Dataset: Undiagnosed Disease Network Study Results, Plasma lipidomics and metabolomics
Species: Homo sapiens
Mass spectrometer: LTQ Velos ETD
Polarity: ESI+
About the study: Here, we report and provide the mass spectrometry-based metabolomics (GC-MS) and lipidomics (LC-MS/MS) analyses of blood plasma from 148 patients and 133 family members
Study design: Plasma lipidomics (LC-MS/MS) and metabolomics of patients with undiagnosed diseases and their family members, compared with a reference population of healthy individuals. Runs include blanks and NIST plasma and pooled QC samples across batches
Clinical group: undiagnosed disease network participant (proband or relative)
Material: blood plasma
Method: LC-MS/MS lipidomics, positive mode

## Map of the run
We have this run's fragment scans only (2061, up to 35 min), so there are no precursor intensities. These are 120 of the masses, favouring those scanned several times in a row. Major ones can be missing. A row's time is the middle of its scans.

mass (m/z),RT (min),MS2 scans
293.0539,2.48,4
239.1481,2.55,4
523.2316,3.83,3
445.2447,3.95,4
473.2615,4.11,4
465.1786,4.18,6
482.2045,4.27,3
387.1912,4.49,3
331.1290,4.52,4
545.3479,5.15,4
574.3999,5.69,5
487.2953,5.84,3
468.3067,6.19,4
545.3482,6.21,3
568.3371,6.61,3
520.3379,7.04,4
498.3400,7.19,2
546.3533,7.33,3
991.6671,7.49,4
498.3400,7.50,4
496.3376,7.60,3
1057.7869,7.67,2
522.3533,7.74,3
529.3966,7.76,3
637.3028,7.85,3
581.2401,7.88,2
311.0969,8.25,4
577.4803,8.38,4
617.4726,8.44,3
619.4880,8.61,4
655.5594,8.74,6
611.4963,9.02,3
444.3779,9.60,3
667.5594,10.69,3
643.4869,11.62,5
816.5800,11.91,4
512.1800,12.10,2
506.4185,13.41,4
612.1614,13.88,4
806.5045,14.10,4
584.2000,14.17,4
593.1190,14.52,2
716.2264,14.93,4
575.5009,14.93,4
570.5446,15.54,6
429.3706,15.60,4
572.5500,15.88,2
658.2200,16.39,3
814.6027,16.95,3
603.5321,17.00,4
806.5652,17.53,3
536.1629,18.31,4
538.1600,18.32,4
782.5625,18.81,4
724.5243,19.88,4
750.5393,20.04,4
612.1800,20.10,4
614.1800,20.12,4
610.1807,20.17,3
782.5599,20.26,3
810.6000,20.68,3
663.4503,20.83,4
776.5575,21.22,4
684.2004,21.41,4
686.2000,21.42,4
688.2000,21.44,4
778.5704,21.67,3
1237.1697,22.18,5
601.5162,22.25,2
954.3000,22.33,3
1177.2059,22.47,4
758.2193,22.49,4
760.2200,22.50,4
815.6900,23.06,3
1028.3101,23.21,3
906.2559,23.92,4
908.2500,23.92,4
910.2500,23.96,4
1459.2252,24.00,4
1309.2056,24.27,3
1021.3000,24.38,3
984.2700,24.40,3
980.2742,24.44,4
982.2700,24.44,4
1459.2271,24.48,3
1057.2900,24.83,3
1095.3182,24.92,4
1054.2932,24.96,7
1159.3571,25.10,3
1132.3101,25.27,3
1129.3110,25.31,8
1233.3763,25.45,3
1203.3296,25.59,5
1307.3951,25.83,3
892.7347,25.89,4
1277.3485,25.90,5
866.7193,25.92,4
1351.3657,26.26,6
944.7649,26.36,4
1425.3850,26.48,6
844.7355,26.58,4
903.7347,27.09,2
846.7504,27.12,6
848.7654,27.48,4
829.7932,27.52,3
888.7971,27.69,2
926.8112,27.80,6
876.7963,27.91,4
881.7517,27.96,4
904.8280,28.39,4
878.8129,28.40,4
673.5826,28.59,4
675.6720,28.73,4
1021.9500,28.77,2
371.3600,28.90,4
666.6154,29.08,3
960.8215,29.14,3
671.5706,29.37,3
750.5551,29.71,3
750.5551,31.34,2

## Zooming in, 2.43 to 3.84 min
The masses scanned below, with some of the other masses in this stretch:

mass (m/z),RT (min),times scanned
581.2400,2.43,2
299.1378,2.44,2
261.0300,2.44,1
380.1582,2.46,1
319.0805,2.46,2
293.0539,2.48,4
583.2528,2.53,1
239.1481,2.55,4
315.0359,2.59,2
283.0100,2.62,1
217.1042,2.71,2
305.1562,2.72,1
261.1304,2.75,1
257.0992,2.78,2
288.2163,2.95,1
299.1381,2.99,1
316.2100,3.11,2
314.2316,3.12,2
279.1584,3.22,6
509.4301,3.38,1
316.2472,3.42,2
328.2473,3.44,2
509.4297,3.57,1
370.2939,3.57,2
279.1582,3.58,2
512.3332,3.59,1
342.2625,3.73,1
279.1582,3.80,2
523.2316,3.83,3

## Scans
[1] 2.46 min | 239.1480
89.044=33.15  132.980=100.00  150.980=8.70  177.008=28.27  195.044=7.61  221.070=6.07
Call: Composition C10H23O6+; not identified further. This scan alone may not settle the call. Much of the strong signal is not assigned to this ion.

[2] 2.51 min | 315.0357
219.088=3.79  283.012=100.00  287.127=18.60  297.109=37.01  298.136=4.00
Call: Likely inorganic or metal-containing ion. This scan alone may not settle the call. (p = 0.78)

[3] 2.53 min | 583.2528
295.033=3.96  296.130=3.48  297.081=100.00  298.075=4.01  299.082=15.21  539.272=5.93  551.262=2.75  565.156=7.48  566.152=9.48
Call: Best ion formula, uncertain: C33H35N4O6+. This scan alone may not settle the call. (p = 0.69).
Annotated peaks: 297.081 C11H13N4O6+

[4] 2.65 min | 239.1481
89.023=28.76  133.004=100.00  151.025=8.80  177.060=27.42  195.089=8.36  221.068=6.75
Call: Composition C10H23O6+; not identified further. This scan alone may not settle the call. Much of the strong signal is not assigned to this ion.

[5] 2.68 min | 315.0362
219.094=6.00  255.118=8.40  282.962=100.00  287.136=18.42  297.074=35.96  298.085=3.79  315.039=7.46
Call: Likely inorganic or metal-containing ion. This scan alone may not settle the call. (p = 0.78)

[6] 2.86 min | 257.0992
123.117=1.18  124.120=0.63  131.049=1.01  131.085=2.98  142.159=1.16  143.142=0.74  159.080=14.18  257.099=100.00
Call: Best ion formula, uncertain: C16H17OS+. (p = 0.65).
Annotated peaks: 257.099 C16H17OS+ (precursor); 159.080 C11H11O+; 131.085 C10H11+; 131.049 C9H7O+

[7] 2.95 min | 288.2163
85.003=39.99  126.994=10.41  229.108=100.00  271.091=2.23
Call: Best ion formula, uncertain: C15H30NO4+. This scan alone may not settle the call. Much of the strong signal is not assigned to this ion.

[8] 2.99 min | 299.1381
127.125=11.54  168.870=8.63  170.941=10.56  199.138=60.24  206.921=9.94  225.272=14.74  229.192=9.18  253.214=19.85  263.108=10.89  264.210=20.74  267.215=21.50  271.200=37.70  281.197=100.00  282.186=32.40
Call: Best ion formula, uncertain: C17H19N2O3+. This scan alone may not settle the call. Much of the strong signal is not assigned to this ion.

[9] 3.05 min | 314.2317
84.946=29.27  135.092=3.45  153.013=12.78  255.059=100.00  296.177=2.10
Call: Best ion formula, uncertain: C17H32NO4+. This scan alone may not settle the call. Much of the strong signal is not assigned to this ion.

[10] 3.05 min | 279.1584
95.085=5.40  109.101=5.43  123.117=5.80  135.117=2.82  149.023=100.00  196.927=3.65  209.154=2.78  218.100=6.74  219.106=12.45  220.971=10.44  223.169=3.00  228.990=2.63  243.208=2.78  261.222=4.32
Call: Likely formula C16H22O4 ([M+H]+, ion C16H23O4+). (p = 0.92). Class: Benzene and substituted derivatives.
Annotated peaks: 149.023 C8H5O3+; 123.117 C9H15+; 109.101 C8H13+; 95.085 C7H11+

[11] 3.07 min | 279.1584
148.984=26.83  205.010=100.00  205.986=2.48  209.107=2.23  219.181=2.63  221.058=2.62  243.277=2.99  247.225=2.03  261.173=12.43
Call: Composition C16H23O4+; not identified further. This scan alone may not settle the call. Much of the strong signal is not assigned to this ion.

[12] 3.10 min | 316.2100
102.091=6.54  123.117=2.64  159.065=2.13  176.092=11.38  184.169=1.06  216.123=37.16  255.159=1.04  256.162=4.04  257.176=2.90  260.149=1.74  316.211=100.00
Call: Likely formula C16H29NO5 ([M+H]+, ion C16H30NO5+). (p = 0.77).
Possible structures for C16H29NO5 [M+H]+ (probability): COC(=O)CCC(=O)OCCN1C(C)(C)CC(O)CC1(C)C, p=0.37; C=C(CC(=O)OC)OOCCN1C(C)(C)CC(O)CC1(C)C, p=0.17; none of these, p=0.46
Annotated peaks: 316.211 C16H30NO5+ (precursor); 260.149 C12H22NO5+; 216.123 C10H18NO4+; 176.092 C7H14NO4+; 159.065 C7H11O4+; 123.117 C9H15+; 102.091 C5H12NO+

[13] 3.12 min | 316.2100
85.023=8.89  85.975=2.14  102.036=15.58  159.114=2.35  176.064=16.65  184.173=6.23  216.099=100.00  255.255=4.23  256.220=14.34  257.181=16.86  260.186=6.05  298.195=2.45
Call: Best ion formula, uncertain: C16H30NO5+. This scan alone may not settle the call. (p = 0.76)

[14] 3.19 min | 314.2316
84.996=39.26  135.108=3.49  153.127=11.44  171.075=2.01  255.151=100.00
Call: Composition C17H32NO4+; not identified further. This scan alone may not settle the call. Much of the strong signal is not assigned to this ion.

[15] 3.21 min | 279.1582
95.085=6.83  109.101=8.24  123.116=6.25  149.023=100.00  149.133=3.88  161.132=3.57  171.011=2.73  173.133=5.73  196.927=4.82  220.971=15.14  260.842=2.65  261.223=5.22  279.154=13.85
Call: Likely formula C16H22O4 ([M+H]+, ion C16H23O4+). (p = 0.93).
Annotated peaks: 149.023 C8H5O3+; 123.116 C9H15+; 109.101 C8H13+; 95.085 C7H11+

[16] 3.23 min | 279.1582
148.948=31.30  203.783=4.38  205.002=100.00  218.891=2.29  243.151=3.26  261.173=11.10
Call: Composition C16H23O4+; not identified further. This scan alone may not settle the call. Much of the strong signal is not assigned to this ion.

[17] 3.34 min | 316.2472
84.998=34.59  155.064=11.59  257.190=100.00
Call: Best ion formula, uncertain: C17H34NO4+. This scan alone may not settle the call. Much of the strong signal is not assigned to this ion.

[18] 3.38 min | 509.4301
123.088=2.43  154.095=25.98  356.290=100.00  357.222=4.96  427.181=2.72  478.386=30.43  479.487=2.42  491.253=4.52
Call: Best ion formula, uncertain: C30H57N2O4+. This scan alone may not settle the call. (p = 0.50).
Possible structures for C30H56N2O4 [M+H]+ (probability): Bis(1,2,2,6,6-pentamethyl-4-piperidyl) sebacate, CN1C(C)(C)CC(OC(=O)CCCCCCCCC(=O)OC2CC(C)(C)N(C)C(C)(C)C2)CC1(C)C, p=0.22; none of these, p=0.78
Annotated peaks: 478.386 C29H52NO4+

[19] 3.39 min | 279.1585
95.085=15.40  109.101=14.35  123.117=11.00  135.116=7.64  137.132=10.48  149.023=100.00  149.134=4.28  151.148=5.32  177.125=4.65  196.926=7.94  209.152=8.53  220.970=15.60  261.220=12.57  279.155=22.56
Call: Likely formula C16H22O4 ([M+H]+, ion C16H23O4+). This scan alone may not settle the call. (p = 0.89).
Annotated peaks: 151.148 C11H19+; 149.023 C8H5O3+; 137.132 C10H17+; 135.116 C10H15+; 123.117 C9H15+; 109.101 C8H13+; 95.085 C7H11+

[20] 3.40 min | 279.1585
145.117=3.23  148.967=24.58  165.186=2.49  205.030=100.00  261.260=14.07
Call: Composition C16H23O4+; not identified further. This scan alone may not settle the call. Much of the strong signal is not assigned to this ion.

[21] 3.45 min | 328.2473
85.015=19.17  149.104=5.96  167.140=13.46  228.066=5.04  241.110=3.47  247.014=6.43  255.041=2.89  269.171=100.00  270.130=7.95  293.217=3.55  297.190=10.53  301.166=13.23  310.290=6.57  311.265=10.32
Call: Composition C18H34NO4+; not identified further. This scan alone may not settle the call. Much of the strong signal is not assigned to this ion.

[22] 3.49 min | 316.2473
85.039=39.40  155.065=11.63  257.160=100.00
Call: Composition C17H34NO4+; not identified further. This scan alone may not settle the call.

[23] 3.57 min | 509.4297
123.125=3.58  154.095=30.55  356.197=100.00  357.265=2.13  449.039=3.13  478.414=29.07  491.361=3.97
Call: Best ion formula, uncertain: C30H57N2O4+. This scan alone may not settle the call.

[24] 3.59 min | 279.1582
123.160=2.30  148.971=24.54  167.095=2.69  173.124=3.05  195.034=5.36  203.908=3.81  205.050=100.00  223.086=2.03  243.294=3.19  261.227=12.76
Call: Composition C16H23O4+; not identified further. This scan alone may not settle the call. Much of the strong signal is not assigned to this ion.

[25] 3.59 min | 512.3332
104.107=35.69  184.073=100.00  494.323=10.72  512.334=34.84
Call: Tentatively the lipid LPC 16:0;O (C24H50NO8P, [M+H]+). (p = 0.99).
Annotated peaks: 512.334 C24H51NO8P+ (precursor); 494.323 C24H49NO7P+; 184.073 C5H15NO4P+; 104.107 C5H14NO+

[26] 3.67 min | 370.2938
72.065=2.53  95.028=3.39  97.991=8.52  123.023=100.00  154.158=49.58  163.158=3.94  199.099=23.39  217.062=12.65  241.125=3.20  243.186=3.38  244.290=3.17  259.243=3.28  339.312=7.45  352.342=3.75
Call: Best ion formula, uncertain: C21H40NO4+. This scan alone may not settle the call.

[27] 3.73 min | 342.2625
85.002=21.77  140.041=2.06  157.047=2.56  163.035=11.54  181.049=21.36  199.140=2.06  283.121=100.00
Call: Composition C19H36NO4+; not identified further. This scan alone may not settle the call. Much of the strong signal is not assigned to this ion.

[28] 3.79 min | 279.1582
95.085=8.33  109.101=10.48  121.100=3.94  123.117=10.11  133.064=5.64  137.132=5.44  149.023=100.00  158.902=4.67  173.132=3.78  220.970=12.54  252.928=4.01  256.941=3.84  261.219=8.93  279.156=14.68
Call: Likely formula C16H22O4 ([M+H]+, ion C16H23O4+). (p = 0.94).
Annotated peaks: 279.156 C16H23O4+ (precursor); 149.023 C8H5O3+; 137.132 C10H17+; 133.064 C9H9O+; 123.117 C9H15+; 109.101 C8H13+; 95.085 C7H11+

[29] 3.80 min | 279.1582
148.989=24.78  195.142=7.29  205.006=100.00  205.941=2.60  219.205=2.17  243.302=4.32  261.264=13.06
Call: Composition C16H23O4+; not identified further. This scan alone may not settle the call. Much of the strong signal is not assigned to this ion.

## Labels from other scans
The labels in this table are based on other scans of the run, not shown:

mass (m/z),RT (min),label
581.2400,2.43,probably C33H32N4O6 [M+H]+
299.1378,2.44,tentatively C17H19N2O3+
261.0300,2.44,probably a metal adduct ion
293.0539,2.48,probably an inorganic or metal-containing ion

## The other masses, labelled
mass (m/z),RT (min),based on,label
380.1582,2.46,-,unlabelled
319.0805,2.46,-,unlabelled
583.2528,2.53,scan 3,tentatively C33H35N4O6+
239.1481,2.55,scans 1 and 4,probably C10H23O6+ (the spectrum may be mixed)
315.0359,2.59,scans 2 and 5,probably an inorganic or metal-containing ion
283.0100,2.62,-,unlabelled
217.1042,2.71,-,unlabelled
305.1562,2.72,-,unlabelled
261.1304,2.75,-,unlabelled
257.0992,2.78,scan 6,tentatively C16H17OS+
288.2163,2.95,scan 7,tentatively C15H30NO4+ (the spectrum may be mixed)
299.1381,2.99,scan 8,tentatively C17H19N2O3+ (the spectrum may be mixed)
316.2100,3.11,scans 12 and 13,probably C16H29NO5 [M+H]+
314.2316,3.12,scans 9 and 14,tentatively C17H32NO4+ (the spectrum may be mixed)
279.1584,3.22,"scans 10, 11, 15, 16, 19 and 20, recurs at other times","probably C16H22O4 [M+H]+ (perhaps background, or a peak's tail)"
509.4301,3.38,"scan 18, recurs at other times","tentatively C30H57N2O4+ (perhaps background, or a peak's tail)"
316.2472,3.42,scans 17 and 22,tentatively C17H34NO4+ (the spectrum may be mixed)
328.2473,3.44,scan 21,probably C18H34NO4+ (the spectrum may be mixed)
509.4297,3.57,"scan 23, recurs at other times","tentatively C30H57N2O4+ (perhaps background, or a peak's tail)"
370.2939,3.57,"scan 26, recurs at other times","tentatively C21H40NO4+ (perhaps background, or a peak's tail)"
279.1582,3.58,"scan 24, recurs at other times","probably C16H23O4+ (the spectrum may be mixed) (perhaps background, or a peak's tail)"
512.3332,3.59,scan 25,"tentatively LPC 16:0;O, C24H50NO8P [M+H]+"
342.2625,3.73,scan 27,probably C19H36NO4+ (the spectrum may be mixed)
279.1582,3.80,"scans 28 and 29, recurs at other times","probably C16H22O4 [M+H]+ (perhaps background, or a peak's tail)"
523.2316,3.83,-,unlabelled